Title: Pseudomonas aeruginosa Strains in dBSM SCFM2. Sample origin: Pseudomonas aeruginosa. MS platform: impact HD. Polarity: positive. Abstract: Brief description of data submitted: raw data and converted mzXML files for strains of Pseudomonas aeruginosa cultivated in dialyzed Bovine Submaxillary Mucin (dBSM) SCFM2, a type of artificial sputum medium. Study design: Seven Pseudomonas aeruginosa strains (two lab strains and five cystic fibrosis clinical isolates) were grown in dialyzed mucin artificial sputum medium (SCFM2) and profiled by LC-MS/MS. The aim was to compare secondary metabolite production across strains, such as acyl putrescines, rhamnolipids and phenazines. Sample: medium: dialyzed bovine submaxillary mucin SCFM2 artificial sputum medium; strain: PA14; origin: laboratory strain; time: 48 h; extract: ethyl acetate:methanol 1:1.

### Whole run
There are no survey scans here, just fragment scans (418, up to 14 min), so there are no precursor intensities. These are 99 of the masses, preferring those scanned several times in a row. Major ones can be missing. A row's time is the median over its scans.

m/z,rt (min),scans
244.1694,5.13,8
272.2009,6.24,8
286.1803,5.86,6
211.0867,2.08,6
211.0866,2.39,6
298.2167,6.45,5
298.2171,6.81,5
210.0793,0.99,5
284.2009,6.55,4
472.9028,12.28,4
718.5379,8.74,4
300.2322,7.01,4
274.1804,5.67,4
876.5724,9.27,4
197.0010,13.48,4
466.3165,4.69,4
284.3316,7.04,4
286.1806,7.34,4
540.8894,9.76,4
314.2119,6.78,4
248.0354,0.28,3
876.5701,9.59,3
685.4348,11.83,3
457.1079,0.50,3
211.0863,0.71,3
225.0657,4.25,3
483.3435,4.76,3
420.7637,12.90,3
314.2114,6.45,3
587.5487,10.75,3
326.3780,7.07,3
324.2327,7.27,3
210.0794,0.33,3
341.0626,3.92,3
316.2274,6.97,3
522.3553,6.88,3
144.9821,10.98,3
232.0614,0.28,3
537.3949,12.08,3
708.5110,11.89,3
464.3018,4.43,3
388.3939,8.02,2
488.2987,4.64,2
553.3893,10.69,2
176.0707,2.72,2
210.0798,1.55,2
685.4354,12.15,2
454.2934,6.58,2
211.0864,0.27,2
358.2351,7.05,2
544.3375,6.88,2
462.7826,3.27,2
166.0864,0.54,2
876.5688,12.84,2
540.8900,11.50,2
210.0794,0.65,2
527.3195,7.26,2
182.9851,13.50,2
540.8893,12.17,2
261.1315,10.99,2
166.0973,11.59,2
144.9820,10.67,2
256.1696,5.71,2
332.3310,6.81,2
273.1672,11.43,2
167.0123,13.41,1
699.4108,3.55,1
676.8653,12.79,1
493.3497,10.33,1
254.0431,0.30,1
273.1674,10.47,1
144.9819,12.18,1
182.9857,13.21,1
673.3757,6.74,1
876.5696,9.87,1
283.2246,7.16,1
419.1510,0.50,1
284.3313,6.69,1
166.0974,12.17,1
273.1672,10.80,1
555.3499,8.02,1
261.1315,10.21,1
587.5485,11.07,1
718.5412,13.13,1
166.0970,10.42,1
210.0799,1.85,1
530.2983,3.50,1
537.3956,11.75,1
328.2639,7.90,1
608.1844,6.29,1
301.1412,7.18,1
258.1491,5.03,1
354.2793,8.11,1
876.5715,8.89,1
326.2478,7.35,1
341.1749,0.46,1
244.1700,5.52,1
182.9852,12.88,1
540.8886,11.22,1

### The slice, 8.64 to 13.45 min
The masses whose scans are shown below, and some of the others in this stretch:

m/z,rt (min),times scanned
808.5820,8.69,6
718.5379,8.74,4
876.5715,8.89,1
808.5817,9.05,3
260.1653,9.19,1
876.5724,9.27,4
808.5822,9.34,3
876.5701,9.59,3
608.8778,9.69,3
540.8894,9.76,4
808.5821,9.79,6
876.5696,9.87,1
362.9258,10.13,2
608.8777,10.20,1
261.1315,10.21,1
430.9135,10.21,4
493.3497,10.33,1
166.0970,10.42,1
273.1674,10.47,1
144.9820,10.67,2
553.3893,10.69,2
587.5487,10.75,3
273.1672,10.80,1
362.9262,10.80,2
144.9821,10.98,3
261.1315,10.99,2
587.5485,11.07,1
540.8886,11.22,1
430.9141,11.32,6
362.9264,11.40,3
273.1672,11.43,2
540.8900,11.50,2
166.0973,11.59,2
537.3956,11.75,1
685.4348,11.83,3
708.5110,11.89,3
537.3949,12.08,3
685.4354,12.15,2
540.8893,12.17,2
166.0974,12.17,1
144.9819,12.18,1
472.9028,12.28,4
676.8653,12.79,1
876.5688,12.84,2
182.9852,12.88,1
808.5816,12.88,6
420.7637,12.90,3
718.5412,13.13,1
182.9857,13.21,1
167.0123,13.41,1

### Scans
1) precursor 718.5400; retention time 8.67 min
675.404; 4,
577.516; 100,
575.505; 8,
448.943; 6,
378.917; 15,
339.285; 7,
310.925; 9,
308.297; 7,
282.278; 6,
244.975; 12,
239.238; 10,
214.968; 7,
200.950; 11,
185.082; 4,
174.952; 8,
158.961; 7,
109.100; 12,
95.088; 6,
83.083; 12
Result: Fragments are those of a phosphatidylethanolamine. Mass fits PE 34:1, C39H76NO8P, as [M+H]+.

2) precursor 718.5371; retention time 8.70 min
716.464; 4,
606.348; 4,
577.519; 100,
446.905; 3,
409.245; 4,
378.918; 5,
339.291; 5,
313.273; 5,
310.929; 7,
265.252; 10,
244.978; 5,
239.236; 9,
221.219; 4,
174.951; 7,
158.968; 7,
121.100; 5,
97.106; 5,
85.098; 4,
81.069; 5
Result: Fragment formulas: 577.519 C37H69O4+, 313.273 C19H37O3+, 265.252 C18H33O+, 239.236 C16H31O+, 158.968 CH4O7P+, 81.069 C6H9+. Fragments are those of a phosphatidylethanolamine. Mass fits PE 34:1, C39H76NO8P, as [M+H]+.

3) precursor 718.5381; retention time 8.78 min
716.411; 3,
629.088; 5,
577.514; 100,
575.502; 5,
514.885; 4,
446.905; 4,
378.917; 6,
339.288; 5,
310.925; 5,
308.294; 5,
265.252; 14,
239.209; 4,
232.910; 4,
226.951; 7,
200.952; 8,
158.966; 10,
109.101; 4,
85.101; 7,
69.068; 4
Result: Assigned product ions: 575.502 C37H67O4+, 339.288 C21H39O3+, 265.252 C18H33O+, 85.101 C6H13+. Fragments are those of a phosphatidylethanolamine. Mass fits PE 34:1, C39H76NO8P, as [M+H]+. Sum composition; the individual chains are not resolved.

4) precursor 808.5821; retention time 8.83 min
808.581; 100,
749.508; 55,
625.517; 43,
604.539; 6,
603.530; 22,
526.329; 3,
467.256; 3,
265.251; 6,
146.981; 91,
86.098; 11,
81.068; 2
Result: Fragment formulas: 749.508 C41H75NaO8P+, 146.981 C2H5NaO4P+. Composition C44H84NNaO8P+; not identified further. Estimated probability 0.95. Likely class: Glycerophospholipids.

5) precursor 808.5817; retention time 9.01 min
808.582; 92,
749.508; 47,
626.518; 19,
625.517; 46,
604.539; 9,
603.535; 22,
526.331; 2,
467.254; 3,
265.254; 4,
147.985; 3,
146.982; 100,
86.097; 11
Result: Composition C44H84NNaO8P+; not identified further. Estimated probability 0.95. Likely class: Glycerophospholipids.

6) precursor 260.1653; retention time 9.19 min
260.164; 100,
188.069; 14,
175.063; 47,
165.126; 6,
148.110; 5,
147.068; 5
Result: Tentatively 2-heptyl-3-hydroxy-4(1H)-Quinolone, CCCCCCCc1nc2ccccc2c(O)c1O or a related isomer (C16H21NO2, [M+H]+). Estimated probability 0.57. Likely class: Quinolines and derivatives.
Structure candidates for C16H21NO2 [M+H]+, most likely first:
  2-heptyl-3-hydroxy-4(1H)-Quinolone, CCCCCCCc1nc2ccccc2c(O)c1O: 0.32
  2-heptan-2-yl-3-hydroxy-1H-quinolin-4-one, CCCCCC(C)c1[nH]c2ccccc2c(=O)c1O: 0.05
  none of these: 0.63

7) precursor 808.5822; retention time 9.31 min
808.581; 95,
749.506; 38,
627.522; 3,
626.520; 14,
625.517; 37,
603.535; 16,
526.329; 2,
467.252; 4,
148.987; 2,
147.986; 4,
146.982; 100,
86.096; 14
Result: Composition C44H84NNaO8P+; not identified further. Estimated probability 0.95. Likely class: Glycerophospholipids.

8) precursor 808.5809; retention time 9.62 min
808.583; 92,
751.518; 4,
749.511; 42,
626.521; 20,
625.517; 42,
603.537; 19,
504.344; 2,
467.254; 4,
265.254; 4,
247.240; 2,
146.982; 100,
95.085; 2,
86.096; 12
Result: Assigned product ions: 749.511 C41H75NaO8P+, 146.982 C2H5NaO4P+, 86.096 C5H12N+. Composition C44H84NNaO8P+; not identified further. Estimated probability 0.95. Likely class: Glycerophospholipids.

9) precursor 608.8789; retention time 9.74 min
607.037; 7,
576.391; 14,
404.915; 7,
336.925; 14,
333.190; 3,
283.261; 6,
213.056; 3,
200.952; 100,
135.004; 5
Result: Reads as inorganic or metal-containing ion. Estimated probability 0.80.

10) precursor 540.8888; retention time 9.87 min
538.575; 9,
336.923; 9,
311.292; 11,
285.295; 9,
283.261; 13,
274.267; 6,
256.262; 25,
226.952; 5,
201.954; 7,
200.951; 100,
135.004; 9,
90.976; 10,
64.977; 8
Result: Reads as inorganic or metal-containing ion. Estimated probability 0.80.

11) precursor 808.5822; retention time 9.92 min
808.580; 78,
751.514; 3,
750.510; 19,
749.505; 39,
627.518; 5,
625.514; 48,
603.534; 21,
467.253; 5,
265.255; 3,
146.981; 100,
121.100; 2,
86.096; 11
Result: Composition C44H84NNaO8P+; not identified further. Estimated probability 0.95. Likely class: Glycerophospholipids.

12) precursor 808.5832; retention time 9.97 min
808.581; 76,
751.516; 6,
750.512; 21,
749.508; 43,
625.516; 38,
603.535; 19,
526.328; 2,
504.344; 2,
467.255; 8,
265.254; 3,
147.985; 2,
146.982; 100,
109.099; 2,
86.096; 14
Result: Composition C44H84NNaO8P+; not identified further. Estimated probability 0.95. Likely class: Glycerophospholipids.

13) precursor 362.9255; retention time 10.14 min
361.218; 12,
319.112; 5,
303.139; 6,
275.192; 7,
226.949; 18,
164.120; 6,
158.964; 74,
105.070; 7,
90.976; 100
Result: Reads as salt cluster ion. Estimated probability 0.94.

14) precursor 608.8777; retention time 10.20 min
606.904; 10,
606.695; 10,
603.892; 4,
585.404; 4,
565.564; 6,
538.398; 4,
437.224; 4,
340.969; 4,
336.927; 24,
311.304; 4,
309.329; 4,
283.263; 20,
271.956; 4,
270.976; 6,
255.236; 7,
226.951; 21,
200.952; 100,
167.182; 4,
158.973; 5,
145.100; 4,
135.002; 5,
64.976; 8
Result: Reads as inorganic or metal-containing ion. Estimated probability 0.80.

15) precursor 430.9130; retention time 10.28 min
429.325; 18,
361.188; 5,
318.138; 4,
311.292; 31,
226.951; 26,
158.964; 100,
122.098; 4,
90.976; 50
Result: Reads as salt cluster ion. Estimated probability 0.84.

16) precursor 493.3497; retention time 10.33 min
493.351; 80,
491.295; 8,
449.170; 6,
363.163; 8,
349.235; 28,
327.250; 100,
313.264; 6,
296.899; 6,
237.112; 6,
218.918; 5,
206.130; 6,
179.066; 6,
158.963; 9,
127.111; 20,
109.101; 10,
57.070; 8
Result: Fragments: 349.235 C19H34NaO4+, 327.250 C17H36NaO4+, 237.112 C13H17O4+, 127.111 C8H15O+, 109.101 C8H13+, 57.070 C4H9+. Ion formula probably C27H50NaO6+.

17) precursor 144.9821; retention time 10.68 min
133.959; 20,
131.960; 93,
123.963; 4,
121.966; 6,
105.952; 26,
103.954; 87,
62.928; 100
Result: Reads as inorganic or metal-containing ion. Estimated probability 0.80.

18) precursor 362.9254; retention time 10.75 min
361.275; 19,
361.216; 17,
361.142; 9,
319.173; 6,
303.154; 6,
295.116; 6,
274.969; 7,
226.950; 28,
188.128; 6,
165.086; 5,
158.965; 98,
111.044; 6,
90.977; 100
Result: Reads as salt cluster ion. Estimated probability 0.80.

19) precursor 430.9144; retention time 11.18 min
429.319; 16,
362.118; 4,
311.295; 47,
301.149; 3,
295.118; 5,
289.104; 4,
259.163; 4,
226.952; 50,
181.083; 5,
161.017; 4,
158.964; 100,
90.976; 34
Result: Reads as salt cluster ion. Estimated probability 0.84.

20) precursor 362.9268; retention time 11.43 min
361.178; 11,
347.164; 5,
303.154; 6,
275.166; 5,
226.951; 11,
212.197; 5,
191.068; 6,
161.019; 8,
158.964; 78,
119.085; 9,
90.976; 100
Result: Reads as salt cluster ion. Estimated probability 0.94.

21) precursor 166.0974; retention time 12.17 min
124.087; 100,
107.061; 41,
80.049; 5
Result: Ion C8H12N3O+, likely [M+H]+ of C8H11N3O; structure open. Estimated probability 0.97.
Structure candidates for C8H11N3O [M+H]+, most likely first:
  CC(=O)Nc1cc(C)cc(N)n1 (in silico): 0.09
  CC(=O)Nc1ccc(C)c(N)n1 (in silico): 0.05
  CC(=O)Nc1nc(N)ccc1C (in silico): 0.05
  none of these: 0.81

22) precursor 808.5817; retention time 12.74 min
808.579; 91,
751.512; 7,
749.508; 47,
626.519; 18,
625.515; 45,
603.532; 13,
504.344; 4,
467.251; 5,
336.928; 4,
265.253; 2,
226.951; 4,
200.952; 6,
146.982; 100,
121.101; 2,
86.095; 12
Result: Fragment formulas: 749.508 C41H75NaO8P+, 467.251 C23H41NaO6P+, 146.982 C2H5NaO4P+. Composition C44H84NNaO8P+; not identified further. Estimated probability 0.95. Likely class: Glycerophospholipids.

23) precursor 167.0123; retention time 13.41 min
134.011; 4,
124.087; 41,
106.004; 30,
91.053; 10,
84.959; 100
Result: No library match. No formula scored well.

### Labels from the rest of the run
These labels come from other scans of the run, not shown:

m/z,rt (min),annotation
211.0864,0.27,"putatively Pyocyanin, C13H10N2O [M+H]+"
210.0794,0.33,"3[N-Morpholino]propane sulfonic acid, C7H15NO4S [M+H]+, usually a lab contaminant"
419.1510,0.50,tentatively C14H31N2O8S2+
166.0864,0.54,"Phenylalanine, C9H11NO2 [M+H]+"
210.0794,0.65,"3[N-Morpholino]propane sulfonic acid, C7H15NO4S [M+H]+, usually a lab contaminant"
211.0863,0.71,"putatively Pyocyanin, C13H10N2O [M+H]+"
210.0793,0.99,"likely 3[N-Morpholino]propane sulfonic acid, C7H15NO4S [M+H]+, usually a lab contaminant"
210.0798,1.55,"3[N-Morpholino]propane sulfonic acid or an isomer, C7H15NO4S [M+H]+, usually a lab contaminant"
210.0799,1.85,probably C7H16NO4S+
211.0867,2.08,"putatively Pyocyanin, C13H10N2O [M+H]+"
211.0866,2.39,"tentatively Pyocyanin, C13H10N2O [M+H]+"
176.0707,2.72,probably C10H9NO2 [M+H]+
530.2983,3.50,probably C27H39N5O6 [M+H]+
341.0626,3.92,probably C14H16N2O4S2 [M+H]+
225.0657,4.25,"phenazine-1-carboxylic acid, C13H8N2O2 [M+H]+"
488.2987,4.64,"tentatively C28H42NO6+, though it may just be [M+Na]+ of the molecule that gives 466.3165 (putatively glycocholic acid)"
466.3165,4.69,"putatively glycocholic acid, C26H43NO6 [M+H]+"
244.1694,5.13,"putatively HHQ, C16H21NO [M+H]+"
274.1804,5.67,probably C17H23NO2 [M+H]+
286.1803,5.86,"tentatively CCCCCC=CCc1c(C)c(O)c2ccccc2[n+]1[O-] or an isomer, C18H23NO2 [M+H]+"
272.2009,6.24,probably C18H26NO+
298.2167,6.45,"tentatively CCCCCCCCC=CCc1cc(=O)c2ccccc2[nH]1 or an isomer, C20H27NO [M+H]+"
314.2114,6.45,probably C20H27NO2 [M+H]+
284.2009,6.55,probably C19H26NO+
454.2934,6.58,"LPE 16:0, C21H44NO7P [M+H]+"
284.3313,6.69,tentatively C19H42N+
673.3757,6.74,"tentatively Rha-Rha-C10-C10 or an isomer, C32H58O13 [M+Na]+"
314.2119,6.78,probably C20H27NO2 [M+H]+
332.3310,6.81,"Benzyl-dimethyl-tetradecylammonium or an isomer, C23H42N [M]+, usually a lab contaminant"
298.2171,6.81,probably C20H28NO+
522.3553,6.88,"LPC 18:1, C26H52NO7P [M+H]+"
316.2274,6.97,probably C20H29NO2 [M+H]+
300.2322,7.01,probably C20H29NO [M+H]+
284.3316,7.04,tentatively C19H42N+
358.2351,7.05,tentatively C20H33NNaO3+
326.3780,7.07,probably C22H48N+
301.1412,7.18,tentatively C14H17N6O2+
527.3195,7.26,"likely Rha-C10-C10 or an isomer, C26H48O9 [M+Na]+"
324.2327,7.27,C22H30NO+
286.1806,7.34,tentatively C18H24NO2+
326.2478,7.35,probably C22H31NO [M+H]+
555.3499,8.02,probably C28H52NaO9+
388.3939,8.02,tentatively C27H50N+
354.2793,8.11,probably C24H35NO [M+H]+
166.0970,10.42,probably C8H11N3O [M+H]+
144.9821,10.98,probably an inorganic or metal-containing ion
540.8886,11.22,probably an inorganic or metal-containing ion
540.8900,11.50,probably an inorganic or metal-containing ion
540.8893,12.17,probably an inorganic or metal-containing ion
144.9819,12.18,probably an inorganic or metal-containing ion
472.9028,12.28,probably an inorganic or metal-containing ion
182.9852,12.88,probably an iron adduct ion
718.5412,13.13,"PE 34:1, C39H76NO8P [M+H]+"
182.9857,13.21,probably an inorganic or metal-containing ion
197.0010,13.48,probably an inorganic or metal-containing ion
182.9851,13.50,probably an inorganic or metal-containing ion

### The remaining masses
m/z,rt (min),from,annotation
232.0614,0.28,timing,"probably [M+Na]+ of the molecule that gives 210.0794 (3[N-Morpholino]propane sulfonic acid), usually a lab contaminant"
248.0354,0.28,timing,"probably [M+K]+ of the molecule that gives 210.0794 (3[N-Morpholino]propane sulfonic acid), usually a lab contaminant"
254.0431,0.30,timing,"probably [M+2Na-H]+ of the molecule that gives 210.0794 (3[N-Morpholino]propane sulfonic acid), usually a lab contaminant"
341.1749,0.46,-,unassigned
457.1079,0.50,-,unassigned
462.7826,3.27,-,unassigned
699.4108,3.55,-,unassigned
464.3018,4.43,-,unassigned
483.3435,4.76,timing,probably [M+NH4]+ of the molecule that gives 466.3165 (putatively glycocholic acid)
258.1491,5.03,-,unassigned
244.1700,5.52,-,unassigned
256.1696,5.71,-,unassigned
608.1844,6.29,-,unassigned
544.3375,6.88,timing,probably [M+Na]+ of the molecule that gives 522.3553 (LPC 18:1)
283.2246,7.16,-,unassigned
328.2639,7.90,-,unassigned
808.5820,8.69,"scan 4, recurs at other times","C44H84NNaO8P+ (perhaps background, or a peak's tail)"
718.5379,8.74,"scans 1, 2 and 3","PE 34:1, C39H76NO8P [M+H]+"
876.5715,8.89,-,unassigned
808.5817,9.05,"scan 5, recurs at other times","C44H84NNaO8P+ (perhaps background, or a peak's tail)"
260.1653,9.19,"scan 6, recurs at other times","tentatively 2-heptyl-3-hydroxy-4(1H)-Quinolone or an isomer, C16H21NO2 [M+H]+ (perhaps background, or a peak's tail)"
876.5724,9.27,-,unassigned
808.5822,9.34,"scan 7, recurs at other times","C44H84NNaO8P+ (perhaps background, or a peak's tail)"
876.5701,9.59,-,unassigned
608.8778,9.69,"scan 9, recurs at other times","probably an inorganic or metal-containing ion (perhaps background, or a peak's tail)"
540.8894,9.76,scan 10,probably an inorganic or metal-containing ion
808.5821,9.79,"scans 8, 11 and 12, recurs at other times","C44H84NNaO8P+ (perhaps background, or a peak's tail)"
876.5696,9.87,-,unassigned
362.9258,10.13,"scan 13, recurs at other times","probably a salt cluster ion (perhaps background, or a peak's tail)"
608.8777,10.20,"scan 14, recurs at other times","probably an inorganic or metal-containing ion (perhaps background, or a peak's tail)"
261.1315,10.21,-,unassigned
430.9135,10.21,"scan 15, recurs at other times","probably a salt cluster ion (perhaps background, or a peak's tail)"
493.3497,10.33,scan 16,tentatively C27H50NaO6+
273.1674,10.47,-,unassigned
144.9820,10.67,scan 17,probably an inorganic or metal-containing ion
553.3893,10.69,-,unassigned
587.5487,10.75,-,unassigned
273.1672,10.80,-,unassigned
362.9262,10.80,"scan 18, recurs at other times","probably a salt cluster ion (perhaps background, or a peak's tail)"
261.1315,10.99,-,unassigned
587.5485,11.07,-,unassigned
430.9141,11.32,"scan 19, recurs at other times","probably a salt cluster ion (perhaps background, or a peak's tail)"
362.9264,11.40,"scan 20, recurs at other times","probably a salt cluster ion (perhaps background, or a peak's tail)"
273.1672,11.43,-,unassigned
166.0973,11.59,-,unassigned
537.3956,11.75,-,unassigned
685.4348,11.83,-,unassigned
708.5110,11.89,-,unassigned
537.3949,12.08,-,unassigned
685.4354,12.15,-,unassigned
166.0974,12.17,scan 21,probably C8H11N3O [M+H]+
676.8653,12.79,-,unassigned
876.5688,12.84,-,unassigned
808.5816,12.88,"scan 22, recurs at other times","C44H84NNaO8P+ (perhaps background, or a peak's tail)"
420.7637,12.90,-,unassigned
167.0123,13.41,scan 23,unassigned

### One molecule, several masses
- At 0.33 min, 4 masses probably come from one molecule, 3[N-Morpholino]propane sulfonic acid (C7H15NO4S), usually a lab contaminant: 210.0794 [M+H]+, 232.0614 [M+Na]+, 248.0354 [M+K]+ and 254.0431 [M+2Na-H]+.
- At 4.69 min, 2 masses probably come from one molecule, putatively glycocholic acid (C26H43NO6): 466.3165 [M+H]+ and 483.3435 [M+NH4]+.
- At 6.88 min, 2 masses probably come from one molecule, LPC 18:1 (C26H52NO7P): 522.3553 [M+H]+ and 544.3375 [M+Na]+.